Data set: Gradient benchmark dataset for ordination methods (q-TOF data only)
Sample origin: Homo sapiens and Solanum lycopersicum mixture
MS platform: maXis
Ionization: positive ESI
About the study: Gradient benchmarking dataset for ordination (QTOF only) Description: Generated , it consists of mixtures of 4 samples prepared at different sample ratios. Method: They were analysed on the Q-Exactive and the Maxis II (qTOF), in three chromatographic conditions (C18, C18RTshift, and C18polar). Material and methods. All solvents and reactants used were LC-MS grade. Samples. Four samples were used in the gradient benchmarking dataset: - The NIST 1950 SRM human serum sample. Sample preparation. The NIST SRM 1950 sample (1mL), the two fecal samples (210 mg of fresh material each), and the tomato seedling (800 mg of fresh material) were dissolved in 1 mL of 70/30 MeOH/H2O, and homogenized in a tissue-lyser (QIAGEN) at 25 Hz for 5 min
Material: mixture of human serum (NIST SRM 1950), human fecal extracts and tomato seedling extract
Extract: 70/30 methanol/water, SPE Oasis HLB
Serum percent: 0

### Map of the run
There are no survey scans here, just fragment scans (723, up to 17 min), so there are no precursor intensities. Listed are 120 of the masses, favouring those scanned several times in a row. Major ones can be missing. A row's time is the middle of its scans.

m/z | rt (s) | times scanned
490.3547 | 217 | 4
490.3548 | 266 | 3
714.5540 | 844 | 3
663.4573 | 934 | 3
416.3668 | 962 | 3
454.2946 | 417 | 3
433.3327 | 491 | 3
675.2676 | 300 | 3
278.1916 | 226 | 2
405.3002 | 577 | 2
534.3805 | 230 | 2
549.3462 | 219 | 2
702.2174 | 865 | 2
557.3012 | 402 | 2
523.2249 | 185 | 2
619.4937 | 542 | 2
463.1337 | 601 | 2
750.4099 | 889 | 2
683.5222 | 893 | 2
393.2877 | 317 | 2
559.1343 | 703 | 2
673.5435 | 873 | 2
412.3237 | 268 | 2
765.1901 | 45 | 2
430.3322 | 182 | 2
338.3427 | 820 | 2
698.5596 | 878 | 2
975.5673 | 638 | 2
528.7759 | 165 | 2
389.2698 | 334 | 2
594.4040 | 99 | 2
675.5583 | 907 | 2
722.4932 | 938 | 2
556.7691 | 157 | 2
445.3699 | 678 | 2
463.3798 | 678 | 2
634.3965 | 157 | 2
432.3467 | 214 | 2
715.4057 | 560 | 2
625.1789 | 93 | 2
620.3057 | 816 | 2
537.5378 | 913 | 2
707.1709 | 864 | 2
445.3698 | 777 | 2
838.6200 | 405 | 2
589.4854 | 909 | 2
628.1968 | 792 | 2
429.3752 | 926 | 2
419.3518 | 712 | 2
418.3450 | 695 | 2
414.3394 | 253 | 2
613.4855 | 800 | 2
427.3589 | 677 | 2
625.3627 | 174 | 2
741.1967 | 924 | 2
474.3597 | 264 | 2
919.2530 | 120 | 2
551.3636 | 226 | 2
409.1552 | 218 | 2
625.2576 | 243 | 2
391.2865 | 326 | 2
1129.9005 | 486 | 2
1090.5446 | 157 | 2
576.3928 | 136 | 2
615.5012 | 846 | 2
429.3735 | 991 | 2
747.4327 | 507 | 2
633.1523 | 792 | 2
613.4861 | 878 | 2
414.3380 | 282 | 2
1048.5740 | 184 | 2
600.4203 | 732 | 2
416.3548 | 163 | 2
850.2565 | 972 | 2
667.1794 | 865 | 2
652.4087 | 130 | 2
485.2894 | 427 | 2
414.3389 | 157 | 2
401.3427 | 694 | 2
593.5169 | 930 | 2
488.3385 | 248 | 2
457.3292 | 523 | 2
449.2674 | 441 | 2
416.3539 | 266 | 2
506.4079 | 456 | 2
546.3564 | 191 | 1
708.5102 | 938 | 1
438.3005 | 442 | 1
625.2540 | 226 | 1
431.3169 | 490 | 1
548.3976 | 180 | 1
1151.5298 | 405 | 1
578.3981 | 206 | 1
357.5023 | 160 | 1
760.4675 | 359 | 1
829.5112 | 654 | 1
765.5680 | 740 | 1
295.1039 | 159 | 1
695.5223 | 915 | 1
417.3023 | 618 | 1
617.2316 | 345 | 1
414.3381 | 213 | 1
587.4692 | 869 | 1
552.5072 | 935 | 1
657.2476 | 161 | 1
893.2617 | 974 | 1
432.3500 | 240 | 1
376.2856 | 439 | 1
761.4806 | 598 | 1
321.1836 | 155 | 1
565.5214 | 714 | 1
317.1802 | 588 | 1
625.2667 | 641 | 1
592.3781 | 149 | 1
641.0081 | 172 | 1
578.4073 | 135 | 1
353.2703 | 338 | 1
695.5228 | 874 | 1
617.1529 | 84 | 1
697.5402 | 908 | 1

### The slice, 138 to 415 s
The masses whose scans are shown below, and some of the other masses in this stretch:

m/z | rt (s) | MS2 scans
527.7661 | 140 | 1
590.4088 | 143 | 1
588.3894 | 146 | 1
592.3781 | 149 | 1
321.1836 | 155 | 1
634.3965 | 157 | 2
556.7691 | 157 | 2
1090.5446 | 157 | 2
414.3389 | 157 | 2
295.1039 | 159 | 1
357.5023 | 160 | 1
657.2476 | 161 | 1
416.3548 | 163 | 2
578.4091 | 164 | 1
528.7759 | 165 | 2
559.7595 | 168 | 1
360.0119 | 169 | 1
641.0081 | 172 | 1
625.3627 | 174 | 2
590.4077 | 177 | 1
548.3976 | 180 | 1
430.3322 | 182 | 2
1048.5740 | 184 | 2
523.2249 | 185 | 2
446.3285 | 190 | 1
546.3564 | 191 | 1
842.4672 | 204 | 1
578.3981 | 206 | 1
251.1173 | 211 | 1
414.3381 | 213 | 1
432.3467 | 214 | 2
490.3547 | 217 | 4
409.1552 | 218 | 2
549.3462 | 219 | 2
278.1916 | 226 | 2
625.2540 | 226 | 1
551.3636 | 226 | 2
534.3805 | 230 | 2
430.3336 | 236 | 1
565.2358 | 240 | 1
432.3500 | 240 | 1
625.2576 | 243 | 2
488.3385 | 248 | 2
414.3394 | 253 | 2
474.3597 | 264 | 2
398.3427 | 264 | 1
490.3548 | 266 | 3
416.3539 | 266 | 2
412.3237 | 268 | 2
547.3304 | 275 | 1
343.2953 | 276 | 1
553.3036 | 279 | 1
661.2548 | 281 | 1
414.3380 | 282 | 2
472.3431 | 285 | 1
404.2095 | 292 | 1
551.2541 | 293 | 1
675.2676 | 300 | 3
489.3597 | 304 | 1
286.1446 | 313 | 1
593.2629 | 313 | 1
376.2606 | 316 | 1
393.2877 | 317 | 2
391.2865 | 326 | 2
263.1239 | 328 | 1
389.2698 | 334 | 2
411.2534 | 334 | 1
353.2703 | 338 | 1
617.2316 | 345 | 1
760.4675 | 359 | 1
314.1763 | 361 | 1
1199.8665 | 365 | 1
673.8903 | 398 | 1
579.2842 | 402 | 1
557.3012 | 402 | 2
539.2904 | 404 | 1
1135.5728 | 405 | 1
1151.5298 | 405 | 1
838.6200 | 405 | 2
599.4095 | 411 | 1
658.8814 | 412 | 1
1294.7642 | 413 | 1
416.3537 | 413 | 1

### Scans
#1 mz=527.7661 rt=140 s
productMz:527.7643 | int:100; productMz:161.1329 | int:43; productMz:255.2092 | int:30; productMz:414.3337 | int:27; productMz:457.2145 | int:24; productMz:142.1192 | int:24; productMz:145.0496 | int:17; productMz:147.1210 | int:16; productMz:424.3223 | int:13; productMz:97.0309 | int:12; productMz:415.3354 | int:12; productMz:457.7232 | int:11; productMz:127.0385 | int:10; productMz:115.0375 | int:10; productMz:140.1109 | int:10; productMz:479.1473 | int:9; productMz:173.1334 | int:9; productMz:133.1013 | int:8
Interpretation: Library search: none. Formula: undetermined. Low-mass fragments fit 173.1334 C13H17+, 161.1329 C12H17+, 133.1013 C10H13+.

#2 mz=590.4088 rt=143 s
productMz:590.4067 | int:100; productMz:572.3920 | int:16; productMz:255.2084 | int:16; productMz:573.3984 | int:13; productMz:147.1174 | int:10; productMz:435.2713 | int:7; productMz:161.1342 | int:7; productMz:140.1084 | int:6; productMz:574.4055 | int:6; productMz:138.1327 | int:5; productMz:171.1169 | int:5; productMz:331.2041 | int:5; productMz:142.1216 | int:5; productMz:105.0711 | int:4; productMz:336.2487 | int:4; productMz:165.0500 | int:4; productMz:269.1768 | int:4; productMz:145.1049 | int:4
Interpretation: Best ion formula, uncertain: C34H56NO7+. A better scan would help confirm this.

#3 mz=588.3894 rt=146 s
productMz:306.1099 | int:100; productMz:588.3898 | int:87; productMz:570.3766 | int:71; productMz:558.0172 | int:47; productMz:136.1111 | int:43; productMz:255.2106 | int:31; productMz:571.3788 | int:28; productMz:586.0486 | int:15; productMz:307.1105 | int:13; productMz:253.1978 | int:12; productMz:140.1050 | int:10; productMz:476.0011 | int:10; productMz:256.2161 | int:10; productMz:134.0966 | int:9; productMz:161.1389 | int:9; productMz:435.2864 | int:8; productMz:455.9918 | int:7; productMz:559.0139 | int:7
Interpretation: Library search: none. Formula: undetermined. Neutral losses: H2O to 570.3766. Low-mass fragments fit 134.0966 C9H12N+.

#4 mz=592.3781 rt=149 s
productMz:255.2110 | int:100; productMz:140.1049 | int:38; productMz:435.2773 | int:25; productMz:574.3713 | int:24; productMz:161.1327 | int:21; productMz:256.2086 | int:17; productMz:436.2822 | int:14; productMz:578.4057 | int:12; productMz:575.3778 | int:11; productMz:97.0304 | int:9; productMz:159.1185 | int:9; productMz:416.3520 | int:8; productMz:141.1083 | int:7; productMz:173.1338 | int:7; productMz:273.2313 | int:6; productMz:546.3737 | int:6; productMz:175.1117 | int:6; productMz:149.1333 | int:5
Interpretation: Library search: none. Formula: undetermined. Low-mass fragments fit 161.1327 C12H17+, 149.1333 C11H17+.

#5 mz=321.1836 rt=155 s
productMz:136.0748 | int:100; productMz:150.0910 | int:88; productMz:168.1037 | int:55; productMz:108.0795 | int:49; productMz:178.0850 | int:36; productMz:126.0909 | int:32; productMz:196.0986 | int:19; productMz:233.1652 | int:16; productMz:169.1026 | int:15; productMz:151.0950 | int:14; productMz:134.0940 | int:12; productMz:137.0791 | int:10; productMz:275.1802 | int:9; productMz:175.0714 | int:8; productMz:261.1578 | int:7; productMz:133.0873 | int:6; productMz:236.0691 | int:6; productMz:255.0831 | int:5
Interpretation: Ion C17H25N2O4+, likely [M+H]+ of C17H24N2O4; structure open. A better scan would help confirm this.
Peaks:
- m/z 126.0909 C7H12NO+
- m/z 136.0748 C8H10NO+
- m/z 150.0910 C9H12NO+
- m/z 175.0714 C6H11N2O4+
- m/z 233.1652 C14H21N2O+ loss of C3H4O3

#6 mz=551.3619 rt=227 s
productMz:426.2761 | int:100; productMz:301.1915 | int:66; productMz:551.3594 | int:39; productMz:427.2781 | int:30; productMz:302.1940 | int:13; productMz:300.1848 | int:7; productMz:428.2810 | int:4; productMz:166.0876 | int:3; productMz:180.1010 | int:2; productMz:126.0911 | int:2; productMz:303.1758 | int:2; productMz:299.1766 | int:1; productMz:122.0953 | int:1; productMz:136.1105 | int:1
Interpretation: Best ion formula, uncertain: C32H47N4O4+.
Peaks:
- m/z 301.1915 C18H25N2O2+
- m/z 426.2761 C25H36N3O3+
- m/z 551.3594 C32H47N4O4+ (precursor)

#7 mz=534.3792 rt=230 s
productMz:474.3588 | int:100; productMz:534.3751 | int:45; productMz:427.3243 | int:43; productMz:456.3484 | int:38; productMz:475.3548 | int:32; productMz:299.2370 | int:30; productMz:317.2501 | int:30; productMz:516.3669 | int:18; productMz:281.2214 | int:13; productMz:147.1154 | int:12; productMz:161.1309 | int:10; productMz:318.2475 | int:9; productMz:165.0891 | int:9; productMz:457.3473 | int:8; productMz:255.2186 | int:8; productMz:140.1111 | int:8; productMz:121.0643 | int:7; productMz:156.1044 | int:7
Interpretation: Best ion formula, uncertain: C31H52NO6+. A better scan would help confirm this.
Peaks:
- m/z 121.0643 C8H9O+
- m/z 299.2370 C21H31O+
- m/z 456.3484 C29H46NO3+ loss of C2H6O3
- m/z 474.3588 C29H48NO4+ loss of C2H4O2
- m/z 516.3669 C31H50NO5+ loss of H2O
- m/z 534.3751 C31H52NO6+ (precursor)

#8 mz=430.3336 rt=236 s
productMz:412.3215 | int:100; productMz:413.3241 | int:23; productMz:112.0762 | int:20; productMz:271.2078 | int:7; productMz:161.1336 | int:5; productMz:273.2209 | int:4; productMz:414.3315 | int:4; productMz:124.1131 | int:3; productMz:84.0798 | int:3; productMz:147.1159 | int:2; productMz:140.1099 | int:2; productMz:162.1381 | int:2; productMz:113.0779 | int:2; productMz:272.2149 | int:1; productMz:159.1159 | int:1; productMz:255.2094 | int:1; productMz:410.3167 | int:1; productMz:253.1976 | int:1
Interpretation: Ion C27H44NO3+, likely [M+H]+ of C27H43NO3; structure open. A better scan would help confirm this.
Peaks:
- m/z 112.0762 C6H10NO+
- m/z 161.1336 C12H17+
- m/z 273.2209 C19H29O+
- m/z 412.3215 C27H42NO2+ loss of H2O

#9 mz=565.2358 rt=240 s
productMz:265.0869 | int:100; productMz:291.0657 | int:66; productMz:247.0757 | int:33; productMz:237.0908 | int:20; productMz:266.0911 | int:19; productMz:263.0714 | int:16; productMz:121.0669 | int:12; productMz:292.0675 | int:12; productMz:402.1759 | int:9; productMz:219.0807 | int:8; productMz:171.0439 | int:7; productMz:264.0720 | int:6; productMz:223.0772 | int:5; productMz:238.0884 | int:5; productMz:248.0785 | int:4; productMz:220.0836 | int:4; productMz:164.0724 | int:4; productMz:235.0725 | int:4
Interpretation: [M+H]+ of C34H32N2O6; a weak lead is O=C(C=Cc1ccc2c(c1)C(C(=O)NCCc1ccc(O)cc1)C(c1ccc(O)cc1)O2)NCCc1ccc(O)cc1 or something close to it. Class: 2-arylbenzofuran flavonoids.
Possible structures for C34H32N2O6 [M+H]+ (probability):
- 0.44 O=C(C=Cc1ccc2c(c1)C(C(=O)NCCc1ccc(O)cc1)C(c1ccc(O)cc1)O2)NCCc1ccc(O)cc1
- 0.56 none of these
Peaks:
- m/z 171.0439 C11H7O2+
- m/z 219.0807 C16H11O+
- m/z 237.0908 C16H13O2+
- m/z 247.0757 C17H11O2+
- m/z 263.0714 C17H11O3+
- m/z 265.0869 C17H13O3+
- m/z 291.0657 C18H11O4+

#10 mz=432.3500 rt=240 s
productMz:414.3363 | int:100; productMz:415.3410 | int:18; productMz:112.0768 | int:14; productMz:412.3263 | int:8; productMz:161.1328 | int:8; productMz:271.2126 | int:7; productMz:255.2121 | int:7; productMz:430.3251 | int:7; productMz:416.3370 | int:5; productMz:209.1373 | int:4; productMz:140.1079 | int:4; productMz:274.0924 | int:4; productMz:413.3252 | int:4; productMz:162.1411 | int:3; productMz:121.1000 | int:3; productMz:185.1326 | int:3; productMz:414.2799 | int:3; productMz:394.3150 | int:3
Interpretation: Ion C27H46NO3+, likely [M+H]+ of C27H45NO3; structure open. A better scan would help confirm this.
Possible structures for C27H45NO3 [M+H]+ (probability):
- 0.25 CC1CNC2C(C)C3C(CC4C5CCC6CC(O)CCC6(C)C5CCC43C)OC2(O)C1
- 0.04 CC1CNC2(CC1O)OC1CC3C4CCC5CC(O)CCC5(C)C4CCC3(C)C1C2C
- 0.71 none of these
Peaks:
- m/z 112.0768 C6H10NO+
- m/z 140.1079 C8H14NO+
- m/z 161.1328 C12H17+
- m/z 255.2121 C19H27+
- m/z 414.3363 C27H44NO2+ loss of H2O

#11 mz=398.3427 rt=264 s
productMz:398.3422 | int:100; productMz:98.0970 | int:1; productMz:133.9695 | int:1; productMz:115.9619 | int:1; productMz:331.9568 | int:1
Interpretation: [M+H]+ of C27H43NO; a weak lead is Solanidine, CC1CCC2C(C)C3C(CC4C5CC=C6CC(O)CCC6(C)C5CCC43C)N2C1 or something close to it.

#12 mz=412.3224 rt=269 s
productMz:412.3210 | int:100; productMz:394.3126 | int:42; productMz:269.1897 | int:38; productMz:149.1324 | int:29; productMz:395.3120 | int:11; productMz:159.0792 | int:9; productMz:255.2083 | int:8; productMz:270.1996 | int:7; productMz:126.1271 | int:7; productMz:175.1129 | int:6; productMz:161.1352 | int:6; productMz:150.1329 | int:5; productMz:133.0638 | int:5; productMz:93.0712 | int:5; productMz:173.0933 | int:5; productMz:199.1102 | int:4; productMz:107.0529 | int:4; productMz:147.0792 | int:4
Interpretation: Ion formula C27H42NO2+; adduct and structure open. A better scan would help confirm this.
Peaks:
- m/z 126.1271 C8H16N+
- m/z 149.1324 C11H17+
- m/z 175.1129 C12H15O+
- m/z 269.1897 C19H25O+
- m/z 394.3126 C27H40NO+ loss of H2O
- m/z 412.3210 C27H42NO2+ (precursor)

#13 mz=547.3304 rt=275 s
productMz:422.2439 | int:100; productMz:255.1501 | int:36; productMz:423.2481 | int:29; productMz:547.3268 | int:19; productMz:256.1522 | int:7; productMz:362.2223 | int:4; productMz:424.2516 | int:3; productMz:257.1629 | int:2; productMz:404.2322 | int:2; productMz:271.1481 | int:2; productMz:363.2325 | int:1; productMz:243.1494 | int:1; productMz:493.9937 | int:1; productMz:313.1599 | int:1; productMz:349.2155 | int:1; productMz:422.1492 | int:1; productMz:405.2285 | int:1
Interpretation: Ion C32H43N4O4+, likely [M+H]+ of C32H42N4O4; structure open. Class: Tetrapyrroles and derivatives.
Peaks:
- m/z 255.1501 C16H19N2O+
- m/z 422.2439 C25H32N3O3+
- m/z 547.3268 C32H43N4O4+ (precursor)

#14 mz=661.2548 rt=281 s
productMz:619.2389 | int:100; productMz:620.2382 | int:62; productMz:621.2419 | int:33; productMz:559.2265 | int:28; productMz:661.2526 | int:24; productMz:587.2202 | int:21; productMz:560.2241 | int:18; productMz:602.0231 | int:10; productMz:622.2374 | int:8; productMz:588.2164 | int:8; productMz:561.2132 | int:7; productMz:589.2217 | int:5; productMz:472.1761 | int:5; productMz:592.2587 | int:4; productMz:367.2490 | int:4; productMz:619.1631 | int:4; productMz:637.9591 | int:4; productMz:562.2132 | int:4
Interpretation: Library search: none. Formula: undetermined.

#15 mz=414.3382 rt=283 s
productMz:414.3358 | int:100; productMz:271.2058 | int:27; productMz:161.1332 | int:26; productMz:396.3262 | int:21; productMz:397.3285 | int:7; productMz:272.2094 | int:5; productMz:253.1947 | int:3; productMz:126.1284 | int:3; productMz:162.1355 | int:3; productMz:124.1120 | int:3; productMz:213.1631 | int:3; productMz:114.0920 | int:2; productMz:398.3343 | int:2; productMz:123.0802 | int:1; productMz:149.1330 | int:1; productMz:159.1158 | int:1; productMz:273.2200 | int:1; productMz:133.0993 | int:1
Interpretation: [M+H]+ of C27H43NO2; best candidate, uncertain: Solasodine, CC1CCC2(NC1)OC1CC3C4CC=C5CC(O)CCC5(C)C4CCC3(C)C1C2C. Class: Steroids and steroid derivatives.
Possible structures for C27H43NO2 [M+H]+ (probability):
- 0.60 Solasodine, CC1CCC2(NC1)OC1CC3C4CC=C5CC(O)CCC5(C)C4CCC3(C)C1C2C
- 0.06 CC1CCC2(NC1)OC1CC3C4CCC5CCC=C(O)C5(C)C4CCC3(C)C1C2C
- 0.34 none of these
Peaks:
- m/z 114.0920 C6H12NO+
- m/z 123.0802 C8H11O+
- m/z 124.1120 C8H14N+
- m/z 126.1284 C8H16N+
- m/z 149.1330 C11H17+
- m/z 161.1332 C12H17+
- m/z 213.1631 C16H21+
- m/z 253.1947 C19H25+
- m/z 271.2058 C19H27O+
- m/z 396.3262 C27H42NO+ loss of H2O
- m/z 414.3358 C27H44NO2+ (precursor)

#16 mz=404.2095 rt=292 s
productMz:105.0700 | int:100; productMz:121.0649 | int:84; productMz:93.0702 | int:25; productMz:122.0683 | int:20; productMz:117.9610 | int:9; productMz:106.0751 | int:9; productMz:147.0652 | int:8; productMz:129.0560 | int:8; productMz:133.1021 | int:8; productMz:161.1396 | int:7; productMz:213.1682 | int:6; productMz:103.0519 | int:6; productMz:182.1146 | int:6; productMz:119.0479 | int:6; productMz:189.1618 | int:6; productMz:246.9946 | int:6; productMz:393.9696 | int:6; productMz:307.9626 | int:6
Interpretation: Ion C22H30NO6+, likely [M+NH4]+ of C22H26O6; structure open. A better scan would help confirm this.
Possible structures for C22H26O6 [M+NH4]+ (probability):
- 0.28 Cc1ccc(C2OC3COC(c4ccc(C)cc4)OC3C(C(O)CO)O2)cc1
- 0.09 Cc1ccc(C2OCC(C3OC(c4ccc(C)cc4)OC3C(O)CO)O2)cc1
- 0.08 Cc1ccc(C2OCC(C(O)C(O)C3COC(c4ccc(C)cc4)O3)O2)cc1
- 0.06 Cc1ccc(COC2OC3COC(c4ccc(C)cc4)OC3C(O)C2O)cc1
- 0.04 CC1(c2ccccc2)OC2COC(C)(c3ccccc3)OC2C(C(O)CO)O1
- 0.45 none of these
Peaks:
- m/z 93.0702 C7H9+
- m/z 105.0700 C8H9+
- m/z 121.0649 C8H9O+
- m/z 133.1021 C10H13+
- m/z 147.0652 C6H11O4+

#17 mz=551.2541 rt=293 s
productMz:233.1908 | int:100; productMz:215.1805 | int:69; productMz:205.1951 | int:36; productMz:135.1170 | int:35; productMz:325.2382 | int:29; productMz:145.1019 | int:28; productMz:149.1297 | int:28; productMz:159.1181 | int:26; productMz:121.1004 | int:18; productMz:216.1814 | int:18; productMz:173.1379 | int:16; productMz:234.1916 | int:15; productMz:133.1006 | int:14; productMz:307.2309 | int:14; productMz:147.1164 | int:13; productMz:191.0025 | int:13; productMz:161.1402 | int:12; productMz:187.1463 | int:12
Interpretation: A weak lead: SQMG 16:3, C25H42O11S, [M+H]+.
Peaks:
- m/z 121.1004 C9H13+
- m/z 133.1006 C10H13+
- m/z 135.1170 C10H15+
- m/z 145.1019 C11H13+
- m/z 147.1164 C11H15+
- m/z 205.1951 C15H25+
- m/z 215.1805 C16H23+
- m/z 233.1908 C16H25O+
- m/z 307.2309 C16H35O3S+
- m/z 325.2382 C19H33O4+

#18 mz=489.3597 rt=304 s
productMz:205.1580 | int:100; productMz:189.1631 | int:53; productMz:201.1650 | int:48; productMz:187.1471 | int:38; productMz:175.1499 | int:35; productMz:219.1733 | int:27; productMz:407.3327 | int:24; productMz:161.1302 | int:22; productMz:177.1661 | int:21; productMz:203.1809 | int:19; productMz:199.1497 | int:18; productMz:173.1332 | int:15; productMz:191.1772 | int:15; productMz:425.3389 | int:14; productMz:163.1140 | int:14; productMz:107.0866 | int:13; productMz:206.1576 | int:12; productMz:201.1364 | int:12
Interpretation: Best ion formula, uncertain: C30H49O5+. This ion alone may not settle the call.

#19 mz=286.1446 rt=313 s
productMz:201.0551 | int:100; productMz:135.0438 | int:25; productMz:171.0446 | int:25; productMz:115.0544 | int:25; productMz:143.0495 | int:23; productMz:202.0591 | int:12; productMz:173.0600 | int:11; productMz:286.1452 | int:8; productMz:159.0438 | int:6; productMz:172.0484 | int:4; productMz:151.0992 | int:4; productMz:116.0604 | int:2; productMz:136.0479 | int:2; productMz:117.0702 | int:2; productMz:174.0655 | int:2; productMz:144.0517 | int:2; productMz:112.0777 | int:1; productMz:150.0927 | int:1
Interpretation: C17H19NO3, seen as [M+H]+. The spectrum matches Piperine, O=C(C=CC=Cc1ccc2c(c1)OCO2)N1CCCCC1 (MSI level 2).
Peaks:
- m/z 115.0544 C9H7+
- m/z 135.0438 C8H7O2+
- m/z 143.0495 C10H7O+
- m/z 159.0438 C10H7O2+
- m/z 171.0446 C11H7O2+
- m/z 173.0600 C11H9O2+
- m/z 201.0551 C12H9O3+ loss of C5H11N
- m/z 286.1452 C17H20NO3+ (precursor)

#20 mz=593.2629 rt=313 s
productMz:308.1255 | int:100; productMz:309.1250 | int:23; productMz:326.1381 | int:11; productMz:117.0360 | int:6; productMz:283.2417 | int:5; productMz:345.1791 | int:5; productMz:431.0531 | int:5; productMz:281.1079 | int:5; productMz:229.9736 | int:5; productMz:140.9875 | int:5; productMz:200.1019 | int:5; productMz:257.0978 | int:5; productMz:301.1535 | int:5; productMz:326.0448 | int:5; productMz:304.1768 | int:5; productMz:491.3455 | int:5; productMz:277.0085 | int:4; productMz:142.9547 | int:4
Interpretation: Comes out with scan 19, and the two masses fit one molecule, C17H19NO3, as [M+H]+ there and [2M+Na]+ here. From this scan alone: Best ion formula, uncertain: C31H37N4O8+.
Peaks:
- m/z 257.0978 C7H17N2O8+
- m/z 281.1079 C20H13N2+
- m/z 283.2417 C21H31+
- m/z 301.1535 C17H21N2O3+
- m/z 304.1768 C14H26NO6+
- m/z 309.1250 C18H17N2O3+
- m/z 326.1381 C19H20NO4+

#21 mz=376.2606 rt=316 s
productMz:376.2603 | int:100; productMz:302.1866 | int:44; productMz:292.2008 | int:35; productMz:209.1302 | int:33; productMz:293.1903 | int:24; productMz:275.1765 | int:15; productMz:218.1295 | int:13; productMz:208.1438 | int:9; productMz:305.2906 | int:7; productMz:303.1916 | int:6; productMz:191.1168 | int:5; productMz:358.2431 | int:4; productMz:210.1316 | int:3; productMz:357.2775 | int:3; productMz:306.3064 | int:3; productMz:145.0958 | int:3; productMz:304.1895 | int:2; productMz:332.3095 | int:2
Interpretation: [M+H]+ of C21H33N3O3; a weak lead is CC(C)(C)C(=O)Nc1cc(NC(=O)C(C)(C)C)cc(NC(=O)C(C)(C)C)c1 or something close to it. Class: Benzene and substituted derivatives.
Possible structures for C21H33N3O3 [M+H]+ (probability):
- 0.39 CC(C)(C)C(=O)Nc1cc(NC(=O)C(C)(C)C)cc(NC(=O)C(C)(C)C)c1
- 0.61 none of these
Peaks:
- m/z 208.1438 C11H18N3O+
- m/z 218.1295 C12H16N3O+
- m/z 275.1765 C16H23N2O2+
- m/z 292.2008 C16H26N3O2+ loss of C5H8O
- m/z 302.1866 C17H24N3O2+ loss of C4H10O
- m/z 376.2603 C21H34N3O3+ (precursor)

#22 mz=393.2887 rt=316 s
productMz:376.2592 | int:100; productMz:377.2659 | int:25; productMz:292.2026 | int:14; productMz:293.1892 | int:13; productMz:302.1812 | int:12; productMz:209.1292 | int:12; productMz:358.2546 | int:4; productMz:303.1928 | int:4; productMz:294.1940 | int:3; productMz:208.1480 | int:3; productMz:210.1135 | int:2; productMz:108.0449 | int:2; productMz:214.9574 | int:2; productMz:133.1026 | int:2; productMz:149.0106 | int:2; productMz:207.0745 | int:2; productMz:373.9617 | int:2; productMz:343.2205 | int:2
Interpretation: Elutes with scan 21, and the two masses fit one molecule, C21H33N3O3, as [M+H]+ there and [M+NH4]+ here. [M+NH4]+ of C21H33N3O3; a weak lead is CC(C)(C)C(=O)Nc1cc(NC(=O)C(C)(C)C)cc(NC(=O)C(C)(C)C)c1 or something close to it. Class: Benzene and substituted derivatives.
Possible structures for C21H33N3O3 [M+NH4]+ (probability):
- 0.38 CC(C)(C)C(=O)Nc1cc(NC(=O)C(C)(C)C)cc(NC(=O)C(C)(C)C)c1
- 0.05 N-[3,5-bis(2-methylbutanoylamino)phenyl]-2-methylbutanamide, CCC(C)C(=O)Nc1cc(NC(=O)C(C)CC)cc(NC(=O)C(C)CC)c1
- 0.57 none of these
Peaks:
- m/z 209.1292 C11H17N2O2+
- m/z 292.2026 C16H26N3O2+
- m/z 293.1892 C19H23N3+•
- m/z 376.2592 C21H34N3O3+ loss of NH3
- m/z 377.2659 C21H35N3O3+•

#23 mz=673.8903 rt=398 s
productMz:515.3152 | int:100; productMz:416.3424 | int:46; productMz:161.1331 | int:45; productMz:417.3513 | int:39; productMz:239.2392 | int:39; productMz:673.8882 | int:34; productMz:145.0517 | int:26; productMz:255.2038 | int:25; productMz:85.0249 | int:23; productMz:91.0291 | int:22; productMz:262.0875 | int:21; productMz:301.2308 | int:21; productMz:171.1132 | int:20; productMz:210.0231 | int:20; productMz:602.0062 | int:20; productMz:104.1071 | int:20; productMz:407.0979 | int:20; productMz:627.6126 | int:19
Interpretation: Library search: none. Formula: undetermined. Low-mass fragments fit 171.1132 C8H15N2O2+, 161.1331 C12H17+, 104.1071 C5H14NO+, 91.0291 C5H3N2+. Often a marker: 104.1071 (choline); isomers are possible.

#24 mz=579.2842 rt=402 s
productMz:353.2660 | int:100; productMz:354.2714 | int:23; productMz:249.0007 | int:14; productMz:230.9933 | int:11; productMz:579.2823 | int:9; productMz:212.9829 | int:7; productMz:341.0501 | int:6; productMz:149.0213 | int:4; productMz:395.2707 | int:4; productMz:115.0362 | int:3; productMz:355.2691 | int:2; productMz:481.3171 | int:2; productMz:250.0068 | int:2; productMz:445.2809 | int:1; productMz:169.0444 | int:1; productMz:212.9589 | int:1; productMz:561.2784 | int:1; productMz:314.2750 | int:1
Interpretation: A weak lead: SQMG 16:0, C25H48O11S, [M+Na]+.
Peaks:
- m/z 341.0501 C9H18NaO10S+
- m/z 353.2660 C19H38NaO4+
- m/z 579.2823 C25H48NaO11S+ (precursor)

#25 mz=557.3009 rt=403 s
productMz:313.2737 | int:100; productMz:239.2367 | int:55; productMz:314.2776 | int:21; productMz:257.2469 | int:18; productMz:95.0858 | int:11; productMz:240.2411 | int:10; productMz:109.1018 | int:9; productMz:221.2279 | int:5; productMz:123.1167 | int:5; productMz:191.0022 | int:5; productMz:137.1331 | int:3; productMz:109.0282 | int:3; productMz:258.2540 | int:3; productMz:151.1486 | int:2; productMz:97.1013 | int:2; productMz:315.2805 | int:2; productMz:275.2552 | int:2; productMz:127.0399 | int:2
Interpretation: Appears at about the same time as scan 24, and the two masses fit one molecule, C25H48O11S, as [M+Na]+ there and [M+H]+ here. A weak lead: SQMG 16:0, C25H48O11S, [M+H]+.
Peaks:
- m/z 95.0858 C7H11+
- m/z 109.1018 C8H13+
- m/z 123.1167 C9H15+
- m/z 239.2367 C16H31O+
- m/z 257.2469 C16H33O2+
- m/z 313.2737 C19H37O3+

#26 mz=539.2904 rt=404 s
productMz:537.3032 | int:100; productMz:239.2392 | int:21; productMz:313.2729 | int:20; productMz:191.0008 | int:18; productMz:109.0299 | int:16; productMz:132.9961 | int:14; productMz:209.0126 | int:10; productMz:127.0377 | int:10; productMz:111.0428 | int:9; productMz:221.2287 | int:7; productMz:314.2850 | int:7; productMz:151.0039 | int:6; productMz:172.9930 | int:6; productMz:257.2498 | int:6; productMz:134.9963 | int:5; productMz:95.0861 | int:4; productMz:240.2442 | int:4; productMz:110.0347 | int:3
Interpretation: Best ion formula, uncertain: C25H47O10S+. This ion alone may not settle the call.

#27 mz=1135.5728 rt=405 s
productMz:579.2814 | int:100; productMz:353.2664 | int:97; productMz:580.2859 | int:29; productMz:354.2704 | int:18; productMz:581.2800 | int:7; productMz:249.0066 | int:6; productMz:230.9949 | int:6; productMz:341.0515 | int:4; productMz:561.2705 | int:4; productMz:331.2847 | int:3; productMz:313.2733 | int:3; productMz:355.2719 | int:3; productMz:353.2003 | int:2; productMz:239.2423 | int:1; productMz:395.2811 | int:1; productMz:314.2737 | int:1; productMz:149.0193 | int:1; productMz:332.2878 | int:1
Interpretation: Best ion formula, uncertain: C50H96NaO22S2+. Some main peaks are unassigned, so the spectrum may be mixed.

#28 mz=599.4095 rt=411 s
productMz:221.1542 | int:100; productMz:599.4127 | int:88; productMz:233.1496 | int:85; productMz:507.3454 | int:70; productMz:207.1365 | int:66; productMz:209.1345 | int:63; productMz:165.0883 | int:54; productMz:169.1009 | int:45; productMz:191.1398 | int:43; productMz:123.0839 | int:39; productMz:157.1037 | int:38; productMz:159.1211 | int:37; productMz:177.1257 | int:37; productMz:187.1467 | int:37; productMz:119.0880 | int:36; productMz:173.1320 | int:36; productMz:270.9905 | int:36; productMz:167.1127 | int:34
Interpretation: Best ion formula, uncertain: C40H55O4+. A better scan would help confirm this. Some main peaks are unassigned, so the spectrum may be mixed.

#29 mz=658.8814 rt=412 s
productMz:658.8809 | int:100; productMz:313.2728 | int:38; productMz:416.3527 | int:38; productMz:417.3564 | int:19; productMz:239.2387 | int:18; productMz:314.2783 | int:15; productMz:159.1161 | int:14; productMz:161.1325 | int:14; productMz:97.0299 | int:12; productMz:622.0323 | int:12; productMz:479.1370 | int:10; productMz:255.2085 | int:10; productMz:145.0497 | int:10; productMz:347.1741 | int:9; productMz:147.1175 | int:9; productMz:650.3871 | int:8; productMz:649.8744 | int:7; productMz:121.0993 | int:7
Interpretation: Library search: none. Formula: undetermined. Low-mass fragments fit 161.1325 C12H17+, 147.1175 C11H15+.

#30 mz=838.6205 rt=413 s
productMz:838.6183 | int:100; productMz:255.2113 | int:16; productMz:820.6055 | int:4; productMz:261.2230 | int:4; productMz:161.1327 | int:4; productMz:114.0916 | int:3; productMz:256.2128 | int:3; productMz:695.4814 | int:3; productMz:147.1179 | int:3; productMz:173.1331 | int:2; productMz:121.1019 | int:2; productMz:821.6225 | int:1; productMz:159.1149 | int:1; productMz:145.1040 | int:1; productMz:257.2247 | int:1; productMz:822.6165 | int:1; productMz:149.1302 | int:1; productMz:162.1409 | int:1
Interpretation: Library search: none. Formula: undetermined. Neutral losses: H2O to 820.6055. Low-mass fragments fit 173.1331 C13H17+, 161.1327 C12H17+, 121.1019 C9H13+, 114.0916 C6H12NO+.

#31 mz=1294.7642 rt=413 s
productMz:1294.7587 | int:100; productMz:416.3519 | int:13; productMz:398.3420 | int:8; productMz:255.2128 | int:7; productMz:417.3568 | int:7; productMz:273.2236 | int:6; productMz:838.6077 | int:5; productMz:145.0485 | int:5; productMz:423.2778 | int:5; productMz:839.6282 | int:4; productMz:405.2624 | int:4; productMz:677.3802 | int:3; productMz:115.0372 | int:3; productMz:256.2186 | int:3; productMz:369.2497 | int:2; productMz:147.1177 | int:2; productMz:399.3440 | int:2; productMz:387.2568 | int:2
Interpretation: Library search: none. Formula: undetermined. Low-mass fragments fit 147.1177 C11H15+.

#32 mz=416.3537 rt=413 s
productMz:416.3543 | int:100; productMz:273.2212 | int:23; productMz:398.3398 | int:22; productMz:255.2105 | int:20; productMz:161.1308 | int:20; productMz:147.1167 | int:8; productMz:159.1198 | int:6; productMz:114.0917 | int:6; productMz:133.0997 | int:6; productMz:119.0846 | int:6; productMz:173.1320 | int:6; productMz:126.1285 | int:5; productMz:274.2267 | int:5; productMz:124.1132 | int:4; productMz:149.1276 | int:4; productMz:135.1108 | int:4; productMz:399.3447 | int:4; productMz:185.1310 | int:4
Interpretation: Ion formula C27H46NO2+; adduct and structure open. A better scan would help confirm this.

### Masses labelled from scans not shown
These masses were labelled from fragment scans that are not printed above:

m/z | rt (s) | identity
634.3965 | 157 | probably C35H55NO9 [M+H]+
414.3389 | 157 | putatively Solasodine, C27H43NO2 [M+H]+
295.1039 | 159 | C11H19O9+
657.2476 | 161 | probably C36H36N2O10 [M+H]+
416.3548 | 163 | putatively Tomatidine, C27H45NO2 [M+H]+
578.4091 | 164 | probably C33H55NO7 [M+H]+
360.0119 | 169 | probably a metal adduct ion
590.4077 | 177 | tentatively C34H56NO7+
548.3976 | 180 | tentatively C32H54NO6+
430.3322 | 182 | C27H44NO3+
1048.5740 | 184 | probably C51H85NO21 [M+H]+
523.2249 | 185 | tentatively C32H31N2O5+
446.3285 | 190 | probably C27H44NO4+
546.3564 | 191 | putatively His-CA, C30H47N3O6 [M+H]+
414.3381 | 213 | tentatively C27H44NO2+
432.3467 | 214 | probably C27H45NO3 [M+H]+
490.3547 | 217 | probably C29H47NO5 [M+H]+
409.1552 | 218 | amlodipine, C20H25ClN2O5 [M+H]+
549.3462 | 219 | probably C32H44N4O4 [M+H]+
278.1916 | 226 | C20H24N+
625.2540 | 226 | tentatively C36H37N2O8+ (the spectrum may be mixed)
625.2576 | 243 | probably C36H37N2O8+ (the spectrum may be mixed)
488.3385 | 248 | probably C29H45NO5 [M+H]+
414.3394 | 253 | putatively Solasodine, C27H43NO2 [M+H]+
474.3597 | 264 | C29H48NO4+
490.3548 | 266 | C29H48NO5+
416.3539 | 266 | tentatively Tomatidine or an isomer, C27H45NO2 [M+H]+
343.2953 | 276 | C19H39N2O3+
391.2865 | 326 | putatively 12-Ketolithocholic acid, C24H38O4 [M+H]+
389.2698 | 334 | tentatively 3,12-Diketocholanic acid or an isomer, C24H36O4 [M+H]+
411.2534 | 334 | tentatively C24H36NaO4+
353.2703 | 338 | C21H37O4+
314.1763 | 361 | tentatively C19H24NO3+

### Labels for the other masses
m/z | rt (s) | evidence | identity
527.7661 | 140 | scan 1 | no label
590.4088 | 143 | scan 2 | tentatively C34H56NO7+
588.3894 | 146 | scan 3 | no label
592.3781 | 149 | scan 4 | no label
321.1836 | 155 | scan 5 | probably C17H24N2O4 [M+H]+
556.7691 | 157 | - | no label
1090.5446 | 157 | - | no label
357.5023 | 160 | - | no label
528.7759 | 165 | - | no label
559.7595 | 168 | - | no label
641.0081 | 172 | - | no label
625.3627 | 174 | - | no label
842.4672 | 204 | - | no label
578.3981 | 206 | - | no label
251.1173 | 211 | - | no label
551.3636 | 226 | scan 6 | tentatively C32H47N4O4+
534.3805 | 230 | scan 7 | tentatively C31H52NO6+
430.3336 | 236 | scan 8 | probably C27H43NO3 [M+H]+
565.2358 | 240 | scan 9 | tentatively O=C(C=Cc1ccc2c(c1)C(C(=O)NCCc1ccc(O)cc1)C(c1ccc(O)cc1)O2)NCCc1ccc(O)cc1 or an isomer, C34H32N2O6 [M+H]+
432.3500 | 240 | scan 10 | probably C27H45NO3 [M+H]+
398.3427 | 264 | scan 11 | tentatively Solanidine or an isomer, C27H43NO [M+H]+
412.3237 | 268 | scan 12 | probably C27H42NO2+
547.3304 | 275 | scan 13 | probably C32H42N4O4 [M+H]+
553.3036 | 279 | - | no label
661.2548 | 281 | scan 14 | no label
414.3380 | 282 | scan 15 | tentatively Solasodine, C27H43NO2 [M+H]+
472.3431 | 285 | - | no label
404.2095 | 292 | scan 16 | probably C22H26O6 [M+NH4]+
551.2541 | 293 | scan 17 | tentatively SQMG 16:3, C25H42O11S [M+H]+
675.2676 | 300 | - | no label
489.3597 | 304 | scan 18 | tentatively C30H49O5+
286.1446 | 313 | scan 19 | putatively Piperine, C17H19NO3 [M+H]+
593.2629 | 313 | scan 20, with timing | tentatively C31H37N4O8+, though it may just be [2M+Na]+ of the molecule that gives 286.1446 (putatively Piperine)
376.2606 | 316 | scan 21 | tentatively CC(C)(C)C(=O)Nc1cc(NC(=O)C(C)(C)C)cc(NC(=O)C(C)(C)C)c1 or an isomer, C21H33N3O3 [M+H]+, usually a lab contaminant
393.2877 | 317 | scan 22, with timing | probably [M+NH4]+ of the molecule that gives 376.2606 (C21H33N3O3), usually a lab contaminant
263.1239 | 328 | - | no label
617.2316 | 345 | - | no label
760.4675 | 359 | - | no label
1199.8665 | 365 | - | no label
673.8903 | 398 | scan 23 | no label
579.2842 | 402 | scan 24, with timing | probably [M+Na]+ of the molecule that gives 557.3012 (tentatively SQMG 16:0)
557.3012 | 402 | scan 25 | tentatively SQMG 16:0, C25H48O11S [M+H]+
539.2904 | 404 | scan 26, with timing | probably [M+H-H2O]+ of the molecule that gives 557.3012 (tentatively SQMG 16:0)
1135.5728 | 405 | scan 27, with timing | probably [2M+Na]+ of the molecule that gives 557.3012 (tentatively SQMG 16:0)
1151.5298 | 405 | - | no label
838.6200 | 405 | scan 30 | no label
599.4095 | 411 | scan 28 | tentatively C40H55O4+ (the spectrum may be mixed)
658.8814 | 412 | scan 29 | no label
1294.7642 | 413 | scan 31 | no label
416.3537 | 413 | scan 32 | probably C27H46NO2+

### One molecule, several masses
- At 316 s, 2 masses probably come from one molecule, tentatively CC(C)(C)C(=O)Nc1cc(NC(=O)C(C)(C)C)cc(NC(=O)C(C)(C)C)c1 or an isomer (C21H33N3O3), usually a lab contaminant: 376.2606 [M+H]+ and 393.2877 [M+NH4]+.
- At 402 s, 4 masses probably come from one molecule, tentatively SQMG 16:0 (C25H48O11S): 557.3012 [M+H]+, 579.2842 [M+Na]+, 539.2904 [M+H-H2O]+ and 1135.5728 [2M+Na]+.